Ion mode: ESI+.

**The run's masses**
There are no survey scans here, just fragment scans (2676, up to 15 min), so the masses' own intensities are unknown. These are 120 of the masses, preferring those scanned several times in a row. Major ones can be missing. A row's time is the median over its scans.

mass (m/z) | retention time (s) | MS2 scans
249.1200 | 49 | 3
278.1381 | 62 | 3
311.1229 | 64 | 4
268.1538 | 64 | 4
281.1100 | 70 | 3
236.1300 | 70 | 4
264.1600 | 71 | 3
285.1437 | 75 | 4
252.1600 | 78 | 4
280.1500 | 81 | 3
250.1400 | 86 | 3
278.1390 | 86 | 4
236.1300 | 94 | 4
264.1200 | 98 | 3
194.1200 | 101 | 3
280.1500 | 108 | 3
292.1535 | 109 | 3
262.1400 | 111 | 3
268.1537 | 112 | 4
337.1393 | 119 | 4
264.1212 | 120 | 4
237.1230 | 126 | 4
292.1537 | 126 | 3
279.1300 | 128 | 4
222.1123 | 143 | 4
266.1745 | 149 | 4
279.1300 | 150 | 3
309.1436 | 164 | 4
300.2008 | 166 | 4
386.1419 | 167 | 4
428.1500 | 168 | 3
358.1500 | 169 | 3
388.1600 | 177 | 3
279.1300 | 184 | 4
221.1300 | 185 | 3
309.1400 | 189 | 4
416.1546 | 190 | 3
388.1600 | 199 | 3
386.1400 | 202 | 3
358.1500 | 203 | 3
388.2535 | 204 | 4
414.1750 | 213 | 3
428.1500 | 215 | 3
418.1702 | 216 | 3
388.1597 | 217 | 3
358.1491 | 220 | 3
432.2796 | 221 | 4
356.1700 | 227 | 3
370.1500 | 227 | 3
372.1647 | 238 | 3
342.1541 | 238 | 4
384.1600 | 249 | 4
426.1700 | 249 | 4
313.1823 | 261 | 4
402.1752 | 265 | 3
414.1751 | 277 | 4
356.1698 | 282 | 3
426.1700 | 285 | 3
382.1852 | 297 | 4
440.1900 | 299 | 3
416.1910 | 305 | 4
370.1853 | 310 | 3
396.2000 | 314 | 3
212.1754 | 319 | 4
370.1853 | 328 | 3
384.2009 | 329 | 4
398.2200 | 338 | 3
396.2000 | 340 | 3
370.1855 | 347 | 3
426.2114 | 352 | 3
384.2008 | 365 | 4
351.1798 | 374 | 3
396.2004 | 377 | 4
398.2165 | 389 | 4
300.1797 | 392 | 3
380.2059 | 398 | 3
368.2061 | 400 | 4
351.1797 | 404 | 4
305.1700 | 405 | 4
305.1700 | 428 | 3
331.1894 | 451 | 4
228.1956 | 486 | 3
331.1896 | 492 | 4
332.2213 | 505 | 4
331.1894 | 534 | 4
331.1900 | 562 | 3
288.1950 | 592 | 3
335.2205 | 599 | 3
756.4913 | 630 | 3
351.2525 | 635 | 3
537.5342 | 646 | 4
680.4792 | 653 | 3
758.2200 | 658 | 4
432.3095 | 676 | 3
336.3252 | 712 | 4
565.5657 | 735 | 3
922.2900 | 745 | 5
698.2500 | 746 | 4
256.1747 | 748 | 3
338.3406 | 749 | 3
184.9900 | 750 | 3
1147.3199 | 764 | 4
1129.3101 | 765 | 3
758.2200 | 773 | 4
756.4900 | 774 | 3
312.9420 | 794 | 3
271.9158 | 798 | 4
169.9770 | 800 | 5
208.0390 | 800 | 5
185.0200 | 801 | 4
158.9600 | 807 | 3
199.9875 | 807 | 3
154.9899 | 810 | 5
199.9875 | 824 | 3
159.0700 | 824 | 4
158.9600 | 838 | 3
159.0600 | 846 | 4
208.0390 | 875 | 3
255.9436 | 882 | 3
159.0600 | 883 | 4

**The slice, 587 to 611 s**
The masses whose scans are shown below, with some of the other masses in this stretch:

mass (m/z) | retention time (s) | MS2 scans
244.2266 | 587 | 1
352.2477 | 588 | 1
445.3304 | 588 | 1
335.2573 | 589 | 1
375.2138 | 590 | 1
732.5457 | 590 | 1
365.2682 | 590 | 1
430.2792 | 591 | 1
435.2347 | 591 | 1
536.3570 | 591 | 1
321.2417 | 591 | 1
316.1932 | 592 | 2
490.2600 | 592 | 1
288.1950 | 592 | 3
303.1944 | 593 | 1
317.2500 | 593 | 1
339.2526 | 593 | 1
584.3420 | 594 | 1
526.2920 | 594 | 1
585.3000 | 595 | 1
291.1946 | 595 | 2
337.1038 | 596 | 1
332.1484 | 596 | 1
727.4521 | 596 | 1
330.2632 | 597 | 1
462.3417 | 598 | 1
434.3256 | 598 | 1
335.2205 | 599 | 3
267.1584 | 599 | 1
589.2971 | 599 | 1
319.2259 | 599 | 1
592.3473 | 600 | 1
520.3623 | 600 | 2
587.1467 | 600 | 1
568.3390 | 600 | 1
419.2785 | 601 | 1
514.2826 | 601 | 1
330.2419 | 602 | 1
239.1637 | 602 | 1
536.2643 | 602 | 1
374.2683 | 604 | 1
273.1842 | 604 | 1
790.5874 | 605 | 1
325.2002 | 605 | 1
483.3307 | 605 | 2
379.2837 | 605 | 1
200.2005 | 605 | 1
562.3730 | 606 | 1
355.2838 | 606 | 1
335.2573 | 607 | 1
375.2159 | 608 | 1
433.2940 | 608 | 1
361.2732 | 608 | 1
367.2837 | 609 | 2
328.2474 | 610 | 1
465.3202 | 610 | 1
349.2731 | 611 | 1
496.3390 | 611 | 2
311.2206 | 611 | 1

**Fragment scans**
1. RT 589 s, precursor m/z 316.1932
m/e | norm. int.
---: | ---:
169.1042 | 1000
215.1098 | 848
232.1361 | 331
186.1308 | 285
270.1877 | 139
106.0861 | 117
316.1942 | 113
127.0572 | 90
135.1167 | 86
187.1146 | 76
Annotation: Likely formula C16H29NO3S ([M+H]+, ion C16H30NO3S+).
Assigned peaks:
m/z 316.1942 precursor
m/z 270.1877 C15H28NOS+
m/z 232.1361 C11H22NO2S+
m/z 215.1098 C11H19O2S+
m/z 187.1146 C10H19OS+
m/z 186.1308 C10H20NS+
m/z 169.1042 C10H17S+
m/z 135.1167 C10H15+
m/z 127.0572 C7H11S+
m/z 106.0861 C4H12NO2+

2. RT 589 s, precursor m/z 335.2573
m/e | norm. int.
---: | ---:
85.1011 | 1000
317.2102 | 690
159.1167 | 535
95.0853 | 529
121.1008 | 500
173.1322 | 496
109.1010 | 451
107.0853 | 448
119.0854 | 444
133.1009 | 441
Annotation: The ion is C21H35O3+.
Assigned peaks:
m/z 173.1322 C13H17+
m/z 159.1167 C12H15+
m/z 119.0854 C9H11+
m/z 109.1010 C8H13+
m/z 107.0853 C8H11+
m/z 95.0853 C7H11+
m/z 85.1011 C6H13+

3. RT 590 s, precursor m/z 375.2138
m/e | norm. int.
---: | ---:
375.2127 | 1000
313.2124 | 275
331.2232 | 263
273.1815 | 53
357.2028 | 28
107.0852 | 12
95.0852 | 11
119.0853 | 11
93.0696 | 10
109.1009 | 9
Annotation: Likely formula C20H32O5 ([M+Na]+, ion C20H32NaO5+).
Assigned peaks:
m/z 375.2127 precursor
m/z 357.2028 C20H30NaO4+
m/z 331.2232 C19H32NaO3+
m/z 313.2124 C19H30NaO2+
m/z 273.1815 C16H26NaO2+
m/z 107.0852 C8H11+
m/z 95.0852 C7H11+
Structure candidates for C20H32O5 [M+Na]+, most likely first:
Neorustmicin D, CCC1OC(=O)C(C)C(O)C(=O)CC(C)=CC(C)C(O)C(C)=CC1C (16%)
Narbonolide, CCC1OC(=O)C(C)C(=O)C(C)C(O)C(C)CC(C)C(=O)C=CC1C (8%)
Neorustmicin C, CCC1OC(=O)C(C)C(O)C(C)=CC(=O)CC(C)C(O)C(C)=CC1C (7%)
other (69%)

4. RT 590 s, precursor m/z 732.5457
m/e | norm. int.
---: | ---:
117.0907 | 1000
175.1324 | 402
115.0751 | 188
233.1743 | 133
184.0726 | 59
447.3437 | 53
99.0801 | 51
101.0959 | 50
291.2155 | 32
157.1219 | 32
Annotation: [M+NH4]+ of C36H74O13, probably PPG (12), CC(O)COC(C)COC(C)COC(C)COC(C)COC(C)COC(C)COC(C)COC(C)COC(C)COC(C)COC(C)CO. Likely class: Organooxygen compounds.
Assigned peaks:
m/z 233.1743 C12H25O4+
m/z 175.1324 C9H19O3+
m/z 117.0907 C6H13O2+
m/z 115.0751 C6H11O2+
m/z 101.0959 C6H13O+
m/z 99.0801 C6H11O+
Structure candidates for C36H74O13 [M+NH4]+, most likely first:
PPG (12), CC(O)COC(C)COC(C)COC(C)COC(C)COC(C)COC(C)COC(C)COC(C)COC(C)COC(C)COC(C)CO (89%)
other (11%)

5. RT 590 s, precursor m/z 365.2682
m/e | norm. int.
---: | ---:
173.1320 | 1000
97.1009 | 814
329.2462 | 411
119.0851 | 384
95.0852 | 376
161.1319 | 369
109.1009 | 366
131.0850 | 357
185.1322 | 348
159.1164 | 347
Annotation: Likely formula C22H36O4 ([M+H]+, ion C22H37O4+).
Assigned peaks:
m/z 329.2462 C22H33O2+
m/z 185.1322 C14H17+
m/z 173.1320 C13H17+
m/z 161.1319 C12H17+
m/z 159.1164 C12H15+
m/z 131.0850 C10H11+
m/z 119.0851 C9H11+
m/z 109.1009 C8H13+
m/z 97.1009 C7H13+
m/z 95.0852 C7H11+

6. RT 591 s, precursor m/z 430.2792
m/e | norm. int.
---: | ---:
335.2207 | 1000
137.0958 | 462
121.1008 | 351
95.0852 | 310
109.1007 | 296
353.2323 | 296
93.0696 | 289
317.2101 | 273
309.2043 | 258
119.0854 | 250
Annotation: Likely formula C22H36O7 ([M+NH4]+, ion C22H40NO7+).
Assigned peaks:
m/z 353.2323 C20H33O5+
m/z 335.2207 C20H31O4+
m/z 317.2101 C20H29O3+
m/z 309.2043 C18H29O4+
m/z 137.0958 C9H13O+
m/z 119.0854 C9H11+
m/z 109.1007 C8H13+
m/z 95.0852 C7H11+
m/z 93.0696 C7H9+

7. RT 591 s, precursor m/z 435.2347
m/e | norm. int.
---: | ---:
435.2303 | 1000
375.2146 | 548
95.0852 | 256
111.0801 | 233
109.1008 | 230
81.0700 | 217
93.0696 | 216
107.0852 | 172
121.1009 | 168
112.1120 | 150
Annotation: Elutes with scan 6, and the two masses fit one molecule, C22H36O7, as [M+NH4]+ there and [M+Na]+ here. Going by this scan only: Precursor loses C2H4O2 to 375.2146. By mass alone: 112.1120 C7H14N+, 111.0801 C7H11O+, 109.1008 C8H13+, 107.0852 C8H11+, 95.0852 C7H11+, 93.0696 C7H9+, 81.0700 C6H9+.

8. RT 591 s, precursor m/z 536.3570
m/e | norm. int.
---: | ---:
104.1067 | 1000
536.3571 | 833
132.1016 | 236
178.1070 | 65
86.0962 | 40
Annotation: The ion is C30H50NO7+. This scan alone may not settle the call.
Assigned peaks:
m/z 536.3571 precursor
m/z 178.1070 C7H16NO4+
m/z 132.1016 C6H14NO2+
m/z 104.1067 C5H14NO+

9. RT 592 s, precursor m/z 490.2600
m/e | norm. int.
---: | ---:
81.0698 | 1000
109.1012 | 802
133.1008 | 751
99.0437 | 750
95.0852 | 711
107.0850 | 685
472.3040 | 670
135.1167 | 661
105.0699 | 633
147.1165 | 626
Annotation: By mass alone: 147.1165 C11H15+, 135.1167 C10H15+, 109.1012 C8H13+, 107.0850 C8H11+, 105.0699 C8H9+, 99.0437 C5H7O2+, 95.0852 C7H11+, 81.0698 C6H9+. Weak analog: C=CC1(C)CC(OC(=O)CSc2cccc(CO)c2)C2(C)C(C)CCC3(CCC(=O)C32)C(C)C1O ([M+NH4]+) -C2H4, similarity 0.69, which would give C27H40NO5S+.

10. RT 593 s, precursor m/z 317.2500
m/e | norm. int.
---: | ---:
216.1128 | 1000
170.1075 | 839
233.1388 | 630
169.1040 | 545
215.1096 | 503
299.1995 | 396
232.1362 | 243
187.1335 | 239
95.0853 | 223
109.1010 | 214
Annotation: By mass alone: 109.1010 C8H13+, 95.0853 C7H11+.

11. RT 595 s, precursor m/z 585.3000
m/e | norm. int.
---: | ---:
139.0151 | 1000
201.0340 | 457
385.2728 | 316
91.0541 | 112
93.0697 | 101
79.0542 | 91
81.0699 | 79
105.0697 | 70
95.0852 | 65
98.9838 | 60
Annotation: By mass alone: 105.0697 C8H9+, 95.0852 C7H11+, 93.0697 C7H9+, 91.0541 C7H7+, 81.0699 C6H9+, 79.0542 C6H7+.

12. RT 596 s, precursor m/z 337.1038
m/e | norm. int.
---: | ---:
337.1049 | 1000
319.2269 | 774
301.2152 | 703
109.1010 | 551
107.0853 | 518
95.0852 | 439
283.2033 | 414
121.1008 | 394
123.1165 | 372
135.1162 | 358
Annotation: Tentative composition C18H18NaO5+.
Assigned peaks:
m/z 337.1049 precursor
m/z 135.1162 C10H15+
m/z 109.1010 C8H13+
m/z 107.0853 C8H11+
m/z 95.0852 C7H11+

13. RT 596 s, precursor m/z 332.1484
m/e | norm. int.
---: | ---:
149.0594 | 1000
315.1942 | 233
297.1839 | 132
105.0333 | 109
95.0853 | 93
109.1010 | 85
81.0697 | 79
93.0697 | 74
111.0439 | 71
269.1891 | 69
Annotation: [M+NH4]+ of C18H18O5, probably Diethylene glycol dibenzoate, O=C(OCCOCCOC(=O)c1ccccc1)c1ccccc1.
Assigned peaks:
m/z 149.0594 C9H9O2+ (*CCOC(=O)c1ccccc1)
m/z 111.0439 C6H7O2+
m/z 109.1010 C8H13+
m/z 105.0333 C7H5O+ benzoyl
m/z 95.0853 C7H11+
m/z 93.0697 C7H9+
m/z 81.0697 C6H9+
Structure candidates for C18H18O5 [M+NH4]+, most likely first:
Diethylene glycol dibenzoate, O=C(OCCOCCOC(=O)c1ccccc1)c1ccccc1 (75%)
1-(1-benzoyloxyethoxy)ethyl benzoate, CC(OC(=O)c1ccccc1)OC(C)OC(=O)c1ccccc1 (9%)
other (16%)

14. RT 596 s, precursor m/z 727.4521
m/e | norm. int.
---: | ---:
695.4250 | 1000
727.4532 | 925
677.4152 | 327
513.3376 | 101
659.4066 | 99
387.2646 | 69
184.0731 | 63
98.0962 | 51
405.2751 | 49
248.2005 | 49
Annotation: Precursor loses CH4O to 695.4250. By mass alone: 98.0962 C6H12N+.

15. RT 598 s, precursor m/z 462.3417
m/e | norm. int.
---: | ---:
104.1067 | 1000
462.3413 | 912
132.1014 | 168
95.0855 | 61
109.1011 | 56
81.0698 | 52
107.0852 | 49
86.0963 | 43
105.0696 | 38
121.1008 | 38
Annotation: Tentatively LDGCC 14:0, CCCCCCCCCCCCCC(=O)OCC(O)COC(OCC[N+](C)(C)C)C(=O)[O-] or a related isomer (C24H47NO7, [M+H]+).
Assigned peaks:
m/z 462.3413 precursor
m/z 132.1014 C6H14NO2+
m/z 109.1011 C8H13+
m/z 107.0852 C8H11+
m/z 104.1067 C5H14NO+
m/z 95.0855 C7H11+
m/z 86.0963 C5H12N+
m/z 81.0698 C6H9+
Structure candidates for C24H47NO7 [M+H]+, most likely first:
LDGCC 14:0, CCCCCCCCCCCCCC(=O)OCC(O)COC(OCC[N+](C)(C)C)C(=O)[O-] (44%)
other (56%)

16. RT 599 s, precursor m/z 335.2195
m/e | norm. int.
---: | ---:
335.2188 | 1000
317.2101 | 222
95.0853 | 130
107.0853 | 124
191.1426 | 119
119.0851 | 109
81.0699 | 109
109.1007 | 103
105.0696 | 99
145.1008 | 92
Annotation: By mass alone: 119.0851 C9H11+, 109.1007 C8H13+, 107.0853 C8H11+, 105.0696 C8H9+, 95.0853 C7H11+, 81.0699 C6H9+.

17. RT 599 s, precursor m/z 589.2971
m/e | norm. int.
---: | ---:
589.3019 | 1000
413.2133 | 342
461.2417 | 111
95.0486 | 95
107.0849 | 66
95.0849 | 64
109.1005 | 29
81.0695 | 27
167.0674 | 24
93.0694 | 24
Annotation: By mass alone: 109.1005 C8H13+, 107.0849 C8H11+, 95.0849 C7H11+, 95.0486 C6H7O+, 93.0694 C7H9+, 81.0695 C6H9+.

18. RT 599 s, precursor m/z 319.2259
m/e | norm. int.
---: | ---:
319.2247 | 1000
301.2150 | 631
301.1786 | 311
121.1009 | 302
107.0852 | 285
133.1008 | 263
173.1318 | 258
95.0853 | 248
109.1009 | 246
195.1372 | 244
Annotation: The ion is C20H31O3+.
Assigned peaks:
m/z 319.2247 precursor
m/z 301.2150 C20H29O2+
m/z 195.1372 C12H19O2+
m/z 173.1318 C13H17+
m/z 109.1009 C8H13+
m/z 107.0852 C8H11+
m/z 95.0853 C7H11+
Structure candidates for C20H32O4 [M+H-H2O]+, most likely first:
PGB1, CCCCCC(O)C=CC1=C(CCCCCCC(=O)O)C(=O)CC1 (12%)
other (88%)

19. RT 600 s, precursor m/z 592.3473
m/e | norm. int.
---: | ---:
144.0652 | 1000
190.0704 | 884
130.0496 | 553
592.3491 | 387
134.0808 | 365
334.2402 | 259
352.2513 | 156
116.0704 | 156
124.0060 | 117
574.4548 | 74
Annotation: Tentative composition C32H50NO9+. This scan alone may not settle the call.
Assigned peaks:
m/z 592.3491 precursor
m/z 190.0704 C7H12NO5+
m/z 144.0652 C6H10NO3+
m/z 134.0808 C5H12NO3+
m/z 130.0496 C5H8NO3+
m/z 116.0704 C5H10NO2+

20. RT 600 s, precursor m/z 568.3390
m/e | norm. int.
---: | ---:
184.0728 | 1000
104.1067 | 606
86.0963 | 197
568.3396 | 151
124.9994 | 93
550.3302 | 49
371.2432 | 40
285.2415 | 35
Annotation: lysophosphatidylcholine; LPC 22:6; C30H50NO7P; [M+H]+. The chain is known only by its carbons and double bonds.
Assigned peaks:
m/z 568.3396 precursor
m/z 184.0728 C5H15NO4P+
m/z 124.9994 C2H6O4P+
m/z 104.1067 C5H14NO+
m/z 86.0963 C5H12N+

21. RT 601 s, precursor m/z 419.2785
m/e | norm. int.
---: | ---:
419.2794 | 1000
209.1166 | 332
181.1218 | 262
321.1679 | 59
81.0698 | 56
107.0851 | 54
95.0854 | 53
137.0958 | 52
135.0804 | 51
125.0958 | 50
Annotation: The ion is C25H39O5+. Likely class: Prenol lipids.
Assigned peaks:
m/z 419.2794 precursor
m/z 321.1679 C18H25O5+
m/z 209.1166 C12H17O3+
m/z 181.1218 C11H17O2+
m/z 137.0958 C9H13O+
m/z 135.0804 C9H11O+
m/z 125.0958 C8H13O+
m/z 107.0851 C8H11+
m/z 95.0854 C7H11+
m/z 81.0698 C6H9+

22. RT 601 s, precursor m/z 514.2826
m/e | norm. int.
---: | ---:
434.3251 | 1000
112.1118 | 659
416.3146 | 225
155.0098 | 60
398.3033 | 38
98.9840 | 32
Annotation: Precursor loses SO3 to 434.3251. By mass alone: 112.1118 C7H14N+. Tentative formulas, best first: C26H46NO5P2+, score 0.09.

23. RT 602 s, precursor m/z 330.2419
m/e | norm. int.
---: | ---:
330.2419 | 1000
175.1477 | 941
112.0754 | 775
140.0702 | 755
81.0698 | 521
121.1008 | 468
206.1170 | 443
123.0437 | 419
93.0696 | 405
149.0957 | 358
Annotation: The ion is C21H32NO2+. Likely class: Prenol lipids.
Assigned peaks:
m/z 330.2419 precursor
m/z 206.1170 C12H16NO2+
m/z 175.1477 C13H19+
m/z 149.0957 C10H13O+
m/z 140.0702 C7H10NO2+
m/z 123.0437 C7H7O2+
m/z 112.0754 C6H10NO+
m/z 93.0696 C7H9+
m/z 81.0698 C6H9+

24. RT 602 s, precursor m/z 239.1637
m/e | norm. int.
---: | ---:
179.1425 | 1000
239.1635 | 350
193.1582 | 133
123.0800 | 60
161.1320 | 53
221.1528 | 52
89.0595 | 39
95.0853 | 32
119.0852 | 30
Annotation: The ion is C14H23O3+.
Assigned peaks:
m/z 239.1635 precursor
m/z 221.1528 C14H21O2+
m/z 193.1582 C13H21O+
m/z 179.1425 C12H19O+
m/z 161.1320 C12H17+
m/z 123.0800 C8H11O+

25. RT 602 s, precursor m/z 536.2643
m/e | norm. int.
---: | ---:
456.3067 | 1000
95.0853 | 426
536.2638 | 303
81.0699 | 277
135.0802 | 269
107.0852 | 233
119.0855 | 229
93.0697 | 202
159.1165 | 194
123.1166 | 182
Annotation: Precursor loses SO3 to 456.3067. By mass alone: 159.1165 C12H15+, 135.0802 C9H11O+, 123.1166 C9H15+, 119.0855 C9H11+, 107.0852 C8H11+, 95.0853 C7H11+, 93.0697 C7H9+, 81.0699 C6H9+. Tentative formulas, best first: C26H43NNaO7S+, score 0.29.

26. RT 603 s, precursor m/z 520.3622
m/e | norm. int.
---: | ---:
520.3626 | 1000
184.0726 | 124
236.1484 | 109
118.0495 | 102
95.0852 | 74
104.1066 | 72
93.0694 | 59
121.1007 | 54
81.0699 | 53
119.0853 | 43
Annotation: Level 3: LDGTS 20:5 | C30H49NO6 | [M+H]+.
Assigned peaks:
m/z 520.3626 precursor
m/z 236.1484 C10H22NO5+
m/z 119.0853 C9H11+
m/z 118.0495 C4H8NO3+
m/z 95.0852 C7H11+
m/z 93.0694 C7H9+
m/z 81.0699 C6H9+

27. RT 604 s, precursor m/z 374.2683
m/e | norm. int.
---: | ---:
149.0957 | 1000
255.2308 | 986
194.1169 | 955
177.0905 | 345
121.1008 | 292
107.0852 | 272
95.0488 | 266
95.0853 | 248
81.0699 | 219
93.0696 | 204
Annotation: The ion is C23H36NO3+.
Assigned peaks:
m/z 255.2308 C16H31O2+
m/z 194.1169 C11H16NO2+
m/z 177.0905 C11H13O2+
m/z 149.0957 C10H13O+
m/z 107.0852 C8H11+
m/z 95.0853 C7H11+
m/z 95.0488 C6H7O+
m/z 93.0696 C7H9+
m/z 81.0699 C6H9+

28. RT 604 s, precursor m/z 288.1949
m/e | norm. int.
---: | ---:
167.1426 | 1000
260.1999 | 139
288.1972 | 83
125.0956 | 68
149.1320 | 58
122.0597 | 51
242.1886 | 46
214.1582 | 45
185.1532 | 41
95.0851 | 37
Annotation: The ion is C18H26NO2+.
Assigned peaks:
m/z 288.1972 precursor
m/z 260.1999 C17H26NO+
m/z 214.1582 C15H20N+
m/z 185.1532 C11H21O2+
m/z 167.1426 C11H19O+
m/z 149.1320 C11H17+
m/z 125.0956 C8H13O+
m/z 122.0597 C7H8NO+

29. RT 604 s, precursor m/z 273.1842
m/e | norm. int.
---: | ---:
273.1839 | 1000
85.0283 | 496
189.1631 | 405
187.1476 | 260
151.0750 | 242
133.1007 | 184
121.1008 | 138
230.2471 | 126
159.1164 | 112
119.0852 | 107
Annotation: The ion is C18H25O2+.
Assigned peaks:
m/z 273.1839 precursor
m/z 189.1631 C14H21+
m/z 187.1476 C14H19+
m/z 159.1164 C12H15+
m/z 151.0750 C9H11O2+
m/z 119.0852 C9H11+
m/z 85.0283 C4H5O2+

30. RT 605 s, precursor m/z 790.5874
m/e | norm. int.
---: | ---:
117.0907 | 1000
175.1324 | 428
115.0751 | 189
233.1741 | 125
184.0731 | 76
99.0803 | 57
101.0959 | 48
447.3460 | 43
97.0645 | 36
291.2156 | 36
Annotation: [M+NH4]+ of C39H80O14, probably CC(O)COC(C)COC(C)COC(C)COC(C)COC(C)COC(C)COC(C)COC(C)COC(C)COC(C)COC(C)COC(C)CO. Likely class: Organooxygen compounds.
Assigned peaks:
m/z 233.1741 C12H25O4+
m/z 175.1324 C9H19O3+
m/z 117.0907 C6H13O2+
m/z 115.0751 C6H11O2+
m/z 101.0959 C6H13O+
m/z 99.0803 C6H11O+
Structure candidates for C39H80O14 [M+NH4]+, most likely first:
CC(O)COC(C)COC(C)COC(C)COC(C)COC(C)COC(C)COC(C)COC(C)COC(C)COC(C)COC(C)COC(C)CO (76%)
other (24%)

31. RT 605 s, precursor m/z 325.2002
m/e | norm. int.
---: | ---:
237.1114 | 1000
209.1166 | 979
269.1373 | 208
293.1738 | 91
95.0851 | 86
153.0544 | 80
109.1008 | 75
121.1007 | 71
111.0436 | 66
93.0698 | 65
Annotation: Likely formula C18H28O5 ([M+H]+, ion C18H29O5+).
Assigned peaks:
m/z 293.1738 C17H25O4+
m/z 269.1373 C14H21O5+
m/z 237.1114 C13H17O4+
m/z 209.1166 C12H17O3+
m/z 153.0544 C8H9O3+
m/z 111.0436 C6H7O2+
m/z 109.1008 C8H13+
m/z 95.0851 C7H11+
m/z 93.0698 C7H9+

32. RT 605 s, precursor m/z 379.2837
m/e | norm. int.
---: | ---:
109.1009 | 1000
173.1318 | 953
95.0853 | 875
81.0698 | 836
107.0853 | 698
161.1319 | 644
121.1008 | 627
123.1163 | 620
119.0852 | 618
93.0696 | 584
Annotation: Tentatively Trimoprostil, CCCCC(C)(C)C(O)C=CC1C(C)CC(=O)C1CC=CCCCC(=O)O or a related isomer (C23H38O4, [M+H]+).
Assigned peaks:
m/z 173.1318 C13H17+
m/z 161.1319 C12H17+
m/z 123.1163 C9H15+
m/z 119.0852 C9H11+
m/z 109.1009 C8H13+
m/z 107.0853 C8H11+
m/z 95.0853 C7H11+
m/z 93.0696 C7H9+
m/z 81.0698 C6H9+

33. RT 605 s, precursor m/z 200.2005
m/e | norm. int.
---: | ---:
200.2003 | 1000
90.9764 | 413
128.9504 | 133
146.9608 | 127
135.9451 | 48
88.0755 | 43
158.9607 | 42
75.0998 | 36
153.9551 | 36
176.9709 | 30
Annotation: The ion is C12H26NO+. This scan alone may not settle the call.

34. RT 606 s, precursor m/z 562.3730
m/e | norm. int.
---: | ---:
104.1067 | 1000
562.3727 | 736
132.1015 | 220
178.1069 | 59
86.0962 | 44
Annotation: Tentative composition C32H52NO7+. Likely class: Glycerolipids.
Assigned peaks:
m/z 562.3727 precursor
m/z 178.1069 C7H16NO4+
m/z 132.1015 C6H14NO2+
m/z 104.1067 C5H14NO+
m/z 86.0962 C5H12N+

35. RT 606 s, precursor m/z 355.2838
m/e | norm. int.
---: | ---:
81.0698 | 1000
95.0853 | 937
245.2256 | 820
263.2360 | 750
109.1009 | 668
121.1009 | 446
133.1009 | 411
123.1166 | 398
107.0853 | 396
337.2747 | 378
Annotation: Likely formula C21H38O4 ([M+H]+, ion C21H39O4+).
Assigned peaks:
m/z 263.2360 C18H31O+
m/z 245.2256 C18H29+
m/z 123.1166 C9H15+
m/z 109.1009 C8H13+
m/z 107.0853 C8H11+
m/z 95.0853 C7H11+
m/z 81.0698 C6H9+

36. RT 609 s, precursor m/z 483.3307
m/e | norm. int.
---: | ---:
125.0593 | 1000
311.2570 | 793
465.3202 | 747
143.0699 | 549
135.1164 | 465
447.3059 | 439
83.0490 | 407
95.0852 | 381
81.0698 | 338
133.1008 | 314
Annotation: The ion is C27H47O7+.
Assigned peaks:
m/z 465.3202 C27H45O6+
m/z 311.2570 C19H35O3+
m/z 143.0699 C7H11O3+
m/z 135.1164 C10H15+
m/z 125.0593 C7H9O2+
m/z 95.0852 C7H11+
m/z 83.0490 C5H7O+
m/z 81.0698 C6H9+

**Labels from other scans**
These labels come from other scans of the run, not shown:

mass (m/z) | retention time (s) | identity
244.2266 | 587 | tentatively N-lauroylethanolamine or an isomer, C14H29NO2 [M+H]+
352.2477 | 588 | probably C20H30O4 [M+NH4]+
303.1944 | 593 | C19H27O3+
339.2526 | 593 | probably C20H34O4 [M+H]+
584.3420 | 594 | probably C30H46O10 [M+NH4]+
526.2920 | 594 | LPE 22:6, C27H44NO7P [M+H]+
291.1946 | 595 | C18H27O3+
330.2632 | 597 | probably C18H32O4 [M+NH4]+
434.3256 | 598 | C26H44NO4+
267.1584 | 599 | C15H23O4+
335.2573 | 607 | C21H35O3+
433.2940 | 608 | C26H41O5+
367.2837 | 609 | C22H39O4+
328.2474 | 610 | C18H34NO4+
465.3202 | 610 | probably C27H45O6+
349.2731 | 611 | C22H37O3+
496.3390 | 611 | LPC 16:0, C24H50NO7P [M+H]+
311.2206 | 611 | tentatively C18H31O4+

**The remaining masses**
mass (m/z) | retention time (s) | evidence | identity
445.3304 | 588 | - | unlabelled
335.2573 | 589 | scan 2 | C21H35O3+
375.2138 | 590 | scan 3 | probably C20H32O5 [M+Na]+
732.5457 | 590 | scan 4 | likely PPG (12), C36H74O13 [M+NH4]+, usually a lab contaminant
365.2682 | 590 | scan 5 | probably C22H36O4 [M+H]+
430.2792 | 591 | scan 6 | probably C22H36O7 [M+NH4]+
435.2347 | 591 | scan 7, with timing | probably [M+Na]+ of the molecule that gives 430.2792 (C22H36O7)
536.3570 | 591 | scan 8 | probably C30H50NO7+
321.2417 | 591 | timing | probably [M+H-H2O]+ of the molecule that gives 339.2526 (C20H34O4)
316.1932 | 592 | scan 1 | probably C16H29NO3S [M+H]+
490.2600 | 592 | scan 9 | unlabelled
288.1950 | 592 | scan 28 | C18H26NO2+
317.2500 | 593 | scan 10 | unlabelled
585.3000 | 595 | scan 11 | unlabelled
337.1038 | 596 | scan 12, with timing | probably [M+Na]+ of the molecule that gives 332.1484 (likely Diethylene glycol dibenzoate), usually a lab contaminant
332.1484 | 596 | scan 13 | likely Diethylene glycol dibenzoate, C18H18O5 [M+NH4]+, usually a lab contaminant
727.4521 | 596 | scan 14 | unlabelled
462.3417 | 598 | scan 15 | tentatively LDGCC 14:0 or an isomer, C24H47NO7 [M+H]+
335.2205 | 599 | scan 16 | unlabelled
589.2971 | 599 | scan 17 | unlabelled
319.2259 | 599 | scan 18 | C20H31O3+
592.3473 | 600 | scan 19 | tentatively C32H50NO9+
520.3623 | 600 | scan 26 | LDGTS 20:5, C30H49NO6 [M+H]+
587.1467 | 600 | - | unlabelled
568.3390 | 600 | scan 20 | LPC 22:6, C30H50NO7P [M+H]+
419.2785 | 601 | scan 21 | C25H39O5+
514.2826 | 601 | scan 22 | unlabelled
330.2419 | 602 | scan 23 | C21H32NO2+
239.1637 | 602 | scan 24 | C14H23O3+
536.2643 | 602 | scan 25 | unlabelled
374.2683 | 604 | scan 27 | C23H36NO3+
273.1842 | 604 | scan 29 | C18H25O2+
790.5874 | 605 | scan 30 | likely CC(O)COC(C)COC(C)COC(C)COC(C)COC(C)COC(C)COC(C)COC(C)COC(C)COC(C)COC(C)COC(C)CO, C39H80O14 [M+NH4]+, usually a lab contaminant
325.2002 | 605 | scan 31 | probably C18H28O5 [M+H]+
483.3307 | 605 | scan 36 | C27H47O7+
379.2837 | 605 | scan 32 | tentatively Trimoprostil or an isomer, C23H38O4 [M+H]+
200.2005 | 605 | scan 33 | probably C12H26NO+
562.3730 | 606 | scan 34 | tentatively C32H52NO7+
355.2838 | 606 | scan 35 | probably C21H38O4 [M+H]+
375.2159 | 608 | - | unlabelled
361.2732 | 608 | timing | probably [M+H-H2O]+ of the molecule that gives 379.2837 (tentatively Trimoprostil or an isomer)

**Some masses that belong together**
- At 591 s, 2 masses probably come from one molecule, C22H36O7: 430.2792 [M+NH4]+ and 435.2347 [M+Na]+.
- At 593 s, 2 masses probably come from one molecule, C20H34O4: 339.2526 [M+H]+ and 321.2417 [M+H-H2O]+.
- At 596 s, 2 masses probably come from one molecule, likely Diethylene glycol dibenzoate (C18H18O5), usually a lab contaminant: 332.1484 [M+NH4]+ and 337.1038 [M+Na]+.
- At 605 s, 2 masses probably come from one molecule, tentatively Trimoprostil or an isomer (C23H38O4): 379.2837 [M+H]+ and 361.2732 [M+H-H2O]+.